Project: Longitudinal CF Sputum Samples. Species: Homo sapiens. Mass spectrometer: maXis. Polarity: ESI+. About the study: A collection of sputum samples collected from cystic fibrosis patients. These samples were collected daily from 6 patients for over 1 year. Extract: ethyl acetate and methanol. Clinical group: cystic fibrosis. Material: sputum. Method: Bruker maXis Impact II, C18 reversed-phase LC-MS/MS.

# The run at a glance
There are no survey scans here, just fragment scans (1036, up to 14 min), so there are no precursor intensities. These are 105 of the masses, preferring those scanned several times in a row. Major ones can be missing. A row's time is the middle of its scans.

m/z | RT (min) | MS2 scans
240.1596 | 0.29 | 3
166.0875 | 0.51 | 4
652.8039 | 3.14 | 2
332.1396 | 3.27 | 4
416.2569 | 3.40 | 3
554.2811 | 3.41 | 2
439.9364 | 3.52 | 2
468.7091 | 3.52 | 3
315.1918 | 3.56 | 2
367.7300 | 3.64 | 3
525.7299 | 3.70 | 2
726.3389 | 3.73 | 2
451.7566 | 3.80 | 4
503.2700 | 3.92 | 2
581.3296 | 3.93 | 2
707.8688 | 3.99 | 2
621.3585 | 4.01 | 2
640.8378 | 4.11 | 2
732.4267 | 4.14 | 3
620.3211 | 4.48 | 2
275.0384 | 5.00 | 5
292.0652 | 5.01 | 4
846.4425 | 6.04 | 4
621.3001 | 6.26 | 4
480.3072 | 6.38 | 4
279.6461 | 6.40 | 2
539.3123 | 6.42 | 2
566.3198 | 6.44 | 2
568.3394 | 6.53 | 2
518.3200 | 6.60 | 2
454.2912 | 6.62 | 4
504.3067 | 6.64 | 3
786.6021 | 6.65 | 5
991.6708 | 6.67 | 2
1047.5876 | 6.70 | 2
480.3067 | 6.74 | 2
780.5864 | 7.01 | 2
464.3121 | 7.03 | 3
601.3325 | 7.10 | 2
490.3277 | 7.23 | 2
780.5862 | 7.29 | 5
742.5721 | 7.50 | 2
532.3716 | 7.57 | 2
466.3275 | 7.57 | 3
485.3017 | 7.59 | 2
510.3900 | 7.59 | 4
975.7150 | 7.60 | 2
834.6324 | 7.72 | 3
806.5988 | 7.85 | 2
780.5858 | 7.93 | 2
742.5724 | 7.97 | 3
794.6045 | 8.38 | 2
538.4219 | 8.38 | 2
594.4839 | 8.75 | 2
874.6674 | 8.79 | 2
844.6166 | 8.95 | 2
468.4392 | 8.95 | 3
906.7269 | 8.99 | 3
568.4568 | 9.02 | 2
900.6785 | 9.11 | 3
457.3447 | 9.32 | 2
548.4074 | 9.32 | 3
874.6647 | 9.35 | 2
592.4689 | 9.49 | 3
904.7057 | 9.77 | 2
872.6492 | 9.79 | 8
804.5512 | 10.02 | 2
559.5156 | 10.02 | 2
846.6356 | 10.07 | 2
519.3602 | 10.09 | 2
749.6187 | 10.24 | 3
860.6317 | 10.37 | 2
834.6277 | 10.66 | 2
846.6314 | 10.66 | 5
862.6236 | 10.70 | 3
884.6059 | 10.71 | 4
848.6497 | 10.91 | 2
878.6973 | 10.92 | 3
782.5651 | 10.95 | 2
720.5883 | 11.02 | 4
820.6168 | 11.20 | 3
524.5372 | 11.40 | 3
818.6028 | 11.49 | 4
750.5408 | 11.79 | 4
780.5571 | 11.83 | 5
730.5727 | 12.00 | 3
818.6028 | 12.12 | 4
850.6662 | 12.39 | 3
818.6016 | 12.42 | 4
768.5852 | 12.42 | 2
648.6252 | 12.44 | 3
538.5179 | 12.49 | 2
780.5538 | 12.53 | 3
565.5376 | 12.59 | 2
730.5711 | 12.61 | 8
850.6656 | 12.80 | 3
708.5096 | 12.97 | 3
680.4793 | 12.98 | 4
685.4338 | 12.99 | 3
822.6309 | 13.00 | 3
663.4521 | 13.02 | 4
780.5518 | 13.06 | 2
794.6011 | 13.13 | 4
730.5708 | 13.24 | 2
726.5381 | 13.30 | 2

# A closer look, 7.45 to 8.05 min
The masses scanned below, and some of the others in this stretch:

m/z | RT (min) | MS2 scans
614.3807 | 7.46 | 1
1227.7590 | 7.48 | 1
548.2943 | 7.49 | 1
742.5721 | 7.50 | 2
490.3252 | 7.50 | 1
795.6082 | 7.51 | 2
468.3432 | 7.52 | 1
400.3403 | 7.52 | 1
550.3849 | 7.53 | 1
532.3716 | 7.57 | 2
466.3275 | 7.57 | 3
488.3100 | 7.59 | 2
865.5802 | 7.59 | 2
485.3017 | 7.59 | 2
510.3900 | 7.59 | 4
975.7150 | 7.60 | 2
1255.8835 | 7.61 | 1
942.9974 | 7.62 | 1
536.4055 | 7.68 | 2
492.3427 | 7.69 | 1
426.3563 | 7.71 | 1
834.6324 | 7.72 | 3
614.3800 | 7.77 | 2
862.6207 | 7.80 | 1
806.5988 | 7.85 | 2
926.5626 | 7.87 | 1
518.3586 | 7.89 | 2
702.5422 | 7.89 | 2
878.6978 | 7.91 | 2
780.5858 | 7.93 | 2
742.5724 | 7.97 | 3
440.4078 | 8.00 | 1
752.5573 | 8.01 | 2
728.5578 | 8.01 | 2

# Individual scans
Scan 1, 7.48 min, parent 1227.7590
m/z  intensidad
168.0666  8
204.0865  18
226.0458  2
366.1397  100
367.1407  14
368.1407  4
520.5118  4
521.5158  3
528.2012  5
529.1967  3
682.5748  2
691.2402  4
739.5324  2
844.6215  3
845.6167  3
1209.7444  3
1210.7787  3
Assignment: [M+H]+ of C60H110N2O23; a weak lead is CCCCCCCCCCCCCC=CC(O)C(COC1OC(CO)C(OC2OC(CO)C(OC3OC(CO)C(O)C(O)C3NC(C)=O)C(OC3OC(CO)C(O)C(O)C3O)C2O)C(O)C1O)NC(=O)CCCCCCCCCCCCCCC or something close to it. (p = 0.51).
Annotated peaks:
  366.1397 C24H18N2O2+•
  168.0666 C8H10NO3+

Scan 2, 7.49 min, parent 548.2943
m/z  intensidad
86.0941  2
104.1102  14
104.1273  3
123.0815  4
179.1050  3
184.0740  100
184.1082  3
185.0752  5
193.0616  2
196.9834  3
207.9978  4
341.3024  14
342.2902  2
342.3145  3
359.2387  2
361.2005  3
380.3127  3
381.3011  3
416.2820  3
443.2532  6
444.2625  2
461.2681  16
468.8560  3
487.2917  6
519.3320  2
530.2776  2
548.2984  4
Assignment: The ion is C24H48NNaO9P+. A better scan would help confirm this. (p = 0.96).
Annotated peaks:
  548.2984 precursor
  461.2681 C21H43NaO7P+ (C3H5NO2 lost)
  123.0815 C8H11O+

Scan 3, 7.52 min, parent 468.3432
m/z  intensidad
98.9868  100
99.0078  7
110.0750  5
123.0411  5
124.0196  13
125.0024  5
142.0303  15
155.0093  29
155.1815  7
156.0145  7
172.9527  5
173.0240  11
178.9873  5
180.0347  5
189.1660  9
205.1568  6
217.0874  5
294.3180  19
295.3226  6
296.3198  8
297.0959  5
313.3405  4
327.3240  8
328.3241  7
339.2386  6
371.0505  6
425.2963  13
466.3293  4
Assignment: The ion is C23H51NO6P+.

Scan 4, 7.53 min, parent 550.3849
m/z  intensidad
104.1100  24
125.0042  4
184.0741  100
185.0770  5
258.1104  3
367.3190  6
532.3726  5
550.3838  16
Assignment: The ion is C28H57NO7P+. A better scan would help confirm this. (p = 0.98)

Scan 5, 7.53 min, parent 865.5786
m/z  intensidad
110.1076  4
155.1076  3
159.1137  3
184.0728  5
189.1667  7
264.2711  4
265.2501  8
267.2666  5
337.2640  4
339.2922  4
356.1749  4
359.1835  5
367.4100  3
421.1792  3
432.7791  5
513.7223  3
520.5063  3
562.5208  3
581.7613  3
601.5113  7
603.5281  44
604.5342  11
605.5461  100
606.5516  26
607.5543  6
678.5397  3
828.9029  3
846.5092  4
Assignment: Best ion formula, uncertain: C45H86O13P+. (p = 0.58).
Annotated peaks:
  603.5281 C35H71O7+
  601.5113 C35H69O7+
  359.1835 C28H23+
  189.1667 C14H21+

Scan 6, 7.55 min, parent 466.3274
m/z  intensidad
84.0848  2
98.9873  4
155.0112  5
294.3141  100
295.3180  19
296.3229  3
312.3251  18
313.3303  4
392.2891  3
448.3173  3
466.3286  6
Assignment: The ion is C23H49NO6P+. A better scan would help confirm this.

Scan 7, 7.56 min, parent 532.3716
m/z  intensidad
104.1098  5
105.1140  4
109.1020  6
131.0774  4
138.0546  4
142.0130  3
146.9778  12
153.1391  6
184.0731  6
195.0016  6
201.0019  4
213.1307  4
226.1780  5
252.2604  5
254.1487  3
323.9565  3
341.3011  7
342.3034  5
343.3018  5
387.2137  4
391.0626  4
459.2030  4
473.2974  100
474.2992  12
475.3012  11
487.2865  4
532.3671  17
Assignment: The ion is C26H56NNaO6P+.

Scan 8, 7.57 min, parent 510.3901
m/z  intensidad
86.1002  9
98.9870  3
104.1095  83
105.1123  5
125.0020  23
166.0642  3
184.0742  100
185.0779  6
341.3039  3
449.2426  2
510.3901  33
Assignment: [M+H]+ of LPC O-18:0, C26H56NO6P; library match, given at the level the spectrum supports. The spectrum gives chain length, not branching or attachment site.
Annotated peaks:
  166.0642 C5H13NO3P+
  125.0020 C2H6O4P+

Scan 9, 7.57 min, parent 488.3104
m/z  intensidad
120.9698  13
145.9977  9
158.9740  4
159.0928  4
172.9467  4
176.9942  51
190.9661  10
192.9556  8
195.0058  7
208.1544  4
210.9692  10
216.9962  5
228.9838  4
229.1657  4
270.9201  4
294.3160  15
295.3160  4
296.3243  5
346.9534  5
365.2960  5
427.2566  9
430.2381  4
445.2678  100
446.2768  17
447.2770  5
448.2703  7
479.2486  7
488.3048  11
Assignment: The ion is C23H48NNaO6P+. A better scan would help confirm this.

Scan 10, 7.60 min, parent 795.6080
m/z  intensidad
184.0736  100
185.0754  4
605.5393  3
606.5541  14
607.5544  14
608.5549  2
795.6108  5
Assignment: Best ion formula, uncertain: C46H85NO7P+. The selected precursor is its M+1 isotope peak.

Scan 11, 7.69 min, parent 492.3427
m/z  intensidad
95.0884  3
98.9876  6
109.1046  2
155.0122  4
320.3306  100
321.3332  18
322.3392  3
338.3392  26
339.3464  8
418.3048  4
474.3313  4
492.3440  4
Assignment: Best ion formula, uncertain: C25H51NO6P+. A better scan would help confirm this.

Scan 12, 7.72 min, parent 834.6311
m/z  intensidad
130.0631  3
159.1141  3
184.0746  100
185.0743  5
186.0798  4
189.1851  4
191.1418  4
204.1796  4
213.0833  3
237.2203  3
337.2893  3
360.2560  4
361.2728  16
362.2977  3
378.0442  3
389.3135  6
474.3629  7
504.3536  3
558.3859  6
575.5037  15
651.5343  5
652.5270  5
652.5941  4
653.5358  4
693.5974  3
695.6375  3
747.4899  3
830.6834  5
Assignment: Best ion formula, uncertain: C49H89NO7P+. A better scan would help confirm this. (p = 0.70).
Annotated peaks:
  474.3629 C29H48NO4+

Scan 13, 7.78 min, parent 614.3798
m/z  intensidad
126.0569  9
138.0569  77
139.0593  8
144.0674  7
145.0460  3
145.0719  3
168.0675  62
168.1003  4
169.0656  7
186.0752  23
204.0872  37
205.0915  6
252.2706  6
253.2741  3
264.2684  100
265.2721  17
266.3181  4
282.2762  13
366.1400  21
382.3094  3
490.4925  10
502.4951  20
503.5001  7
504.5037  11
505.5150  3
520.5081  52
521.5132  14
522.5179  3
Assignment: Fragments with one fitting formula: 168.0675 C8H10NO3+, 144.0674 C6H10NO3+, 138.0569 C7H8NO2+, 126.0569 C6H8NO2+. No formula scored well. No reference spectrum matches.

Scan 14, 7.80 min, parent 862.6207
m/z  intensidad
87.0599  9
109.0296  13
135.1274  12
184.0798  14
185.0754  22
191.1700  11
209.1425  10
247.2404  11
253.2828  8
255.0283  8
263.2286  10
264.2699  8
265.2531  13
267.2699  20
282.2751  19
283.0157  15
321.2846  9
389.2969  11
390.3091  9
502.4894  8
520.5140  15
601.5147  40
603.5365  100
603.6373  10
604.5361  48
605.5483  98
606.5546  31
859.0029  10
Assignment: Best ion formula, uncertain: C46H88NO13+. A better scan would help confirm this.

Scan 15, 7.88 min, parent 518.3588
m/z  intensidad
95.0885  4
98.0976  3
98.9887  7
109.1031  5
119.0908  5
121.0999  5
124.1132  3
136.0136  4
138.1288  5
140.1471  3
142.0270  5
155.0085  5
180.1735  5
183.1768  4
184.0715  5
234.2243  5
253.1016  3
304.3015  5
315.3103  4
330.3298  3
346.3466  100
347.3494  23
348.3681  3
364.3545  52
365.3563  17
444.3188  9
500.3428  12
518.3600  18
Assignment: The ion is C27H53NO6P+. A better scan would help confirm this.

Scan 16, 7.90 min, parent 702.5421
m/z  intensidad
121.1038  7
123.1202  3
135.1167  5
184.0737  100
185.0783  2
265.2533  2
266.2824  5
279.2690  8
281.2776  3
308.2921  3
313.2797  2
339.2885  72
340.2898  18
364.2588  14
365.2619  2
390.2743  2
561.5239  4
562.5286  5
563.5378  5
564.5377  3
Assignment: The ion is C39H77NO7P+. A better scan would help confirm this.

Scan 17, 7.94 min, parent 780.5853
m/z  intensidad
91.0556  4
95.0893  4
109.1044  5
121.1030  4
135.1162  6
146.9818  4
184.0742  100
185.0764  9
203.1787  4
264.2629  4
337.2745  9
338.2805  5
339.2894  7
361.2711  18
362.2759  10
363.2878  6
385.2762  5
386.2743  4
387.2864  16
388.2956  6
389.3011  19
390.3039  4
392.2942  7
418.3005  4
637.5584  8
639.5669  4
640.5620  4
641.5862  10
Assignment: Best ion formula, uncertain: C45H83NO7P+. A better scan would help confirm this. (p = 0.79).
Annotated peaks:
  637.5584 C36H78O6P+
  418.3005 C25H40NO4+

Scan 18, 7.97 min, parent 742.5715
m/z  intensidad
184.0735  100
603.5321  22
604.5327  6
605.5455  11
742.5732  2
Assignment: Best ion formula, uncertain: C42H81NO7P+. A better scan would help confirm this.

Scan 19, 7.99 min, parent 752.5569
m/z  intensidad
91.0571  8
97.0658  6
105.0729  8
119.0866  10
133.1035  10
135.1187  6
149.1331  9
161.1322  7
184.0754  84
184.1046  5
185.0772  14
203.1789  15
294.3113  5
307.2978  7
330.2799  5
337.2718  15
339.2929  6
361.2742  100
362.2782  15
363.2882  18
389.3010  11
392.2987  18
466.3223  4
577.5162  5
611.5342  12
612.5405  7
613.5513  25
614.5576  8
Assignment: The ion is C43H79NO7P+.

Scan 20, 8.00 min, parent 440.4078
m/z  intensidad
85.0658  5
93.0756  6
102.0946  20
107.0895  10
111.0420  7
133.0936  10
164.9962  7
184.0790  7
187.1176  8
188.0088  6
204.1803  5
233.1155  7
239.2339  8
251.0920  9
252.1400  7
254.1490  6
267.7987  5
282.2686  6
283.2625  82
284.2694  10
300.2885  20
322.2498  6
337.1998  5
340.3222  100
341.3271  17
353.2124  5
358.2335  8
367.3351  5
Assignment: Best ion formula, uncertain: C27H54NO3+. A better scan would help confirm this.

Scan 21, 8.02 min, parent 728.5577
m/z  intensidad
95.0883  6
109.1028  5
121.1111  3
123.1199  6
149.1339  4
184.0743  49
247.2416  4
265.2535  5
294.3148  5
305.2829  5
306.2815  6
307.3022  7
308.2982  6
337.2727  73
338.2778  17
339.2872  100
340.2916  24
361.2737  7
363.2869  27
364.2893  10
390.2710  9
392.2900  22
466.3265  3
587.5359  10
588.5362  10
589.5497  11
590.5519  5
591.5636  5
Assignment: The ion is C41H79NO7P+.

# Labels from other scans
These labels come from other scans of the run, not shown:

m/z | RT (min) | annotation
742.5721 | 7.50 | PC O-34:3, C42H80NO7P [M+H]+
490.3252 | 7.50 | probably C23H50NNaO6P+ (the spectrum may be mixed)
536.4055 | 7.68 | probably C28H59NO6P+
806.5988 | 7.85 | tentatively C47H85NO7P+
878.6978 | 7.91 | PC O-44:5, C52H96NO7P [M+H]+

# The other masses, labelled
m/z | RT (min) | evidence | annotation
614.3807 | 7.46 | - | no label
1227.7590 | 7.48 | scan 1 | tentatively CCCCCCCCCCCCCC=CC(O)C(COC1OC(CO)C(OC2OC(CO)C(OC3OC(CO)C(O)C(O)C3NC(C)=O)C(OC3OC(CO)C(O)C(O)C3O)C2O)C(O)C1O)NC(=O)CCCCCCCCCCCCCCC or an isomer, C60H110N2O23 [M+H]+
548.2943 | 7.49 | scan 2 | probably C24H48NNaO9P+
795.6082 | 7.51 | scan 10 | perhaps an isotope peak of C46H85NO7P+
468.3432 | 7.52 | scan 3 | probably C23H51NO6P+
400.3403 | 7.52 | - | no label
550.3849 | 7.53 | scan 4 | probably C28H57NO7P+
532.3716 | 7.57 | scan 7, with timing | probably [M+Na]+ of the molecule that gives 510.3900 (putatively LPC O-18:0)
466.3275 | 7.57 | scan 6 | probably C23H49NO6P+
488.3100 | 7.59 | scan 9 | probably C23H48NNaO6P+
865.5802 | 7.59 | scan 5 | tentatively C45H86O13P+
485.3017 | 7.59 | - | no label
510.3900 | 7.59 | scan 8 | putatively LPC O-18:0, C26H56NO6P [M+H]+
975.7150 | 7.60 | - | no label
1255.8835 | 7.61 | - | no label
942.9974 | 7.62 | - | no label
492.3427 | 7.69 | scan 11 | tentatively C25H51NO6P+
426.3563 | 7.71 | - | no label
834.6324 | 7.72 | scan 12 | tentatively C49H89NO7P+
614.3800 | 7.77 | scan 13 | no label
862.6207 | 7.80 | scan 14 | tentatively C46H88NO13+
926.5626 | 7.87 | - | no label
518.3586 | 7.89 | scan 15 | probably C27H53NO6P+
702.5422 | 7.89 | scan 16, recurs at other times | probably C39H77NO7P+ (perhaps background, or a peak's tail)
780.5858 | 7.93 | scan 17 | tentatively C45H83NO7P+
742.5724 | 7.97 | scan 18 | tentatively C42H81NO7P+
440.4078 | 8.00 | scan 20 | tentatively C27H54NO3+
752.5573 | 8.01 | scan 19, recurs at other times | probably C43H79NO7P+ (perhaps background, or a peak's tail)
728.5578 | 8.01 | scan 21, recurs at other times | probably C41H79NO7P+ (perhaps background, or a peak's tail)

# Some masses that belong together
- At 7.59 min, 2 masses probably come from one molecule, putatively LPC O-18:0 (C26H56NO6P): 510.3900 [M+H]+ and 532.3716 [M+Na]+.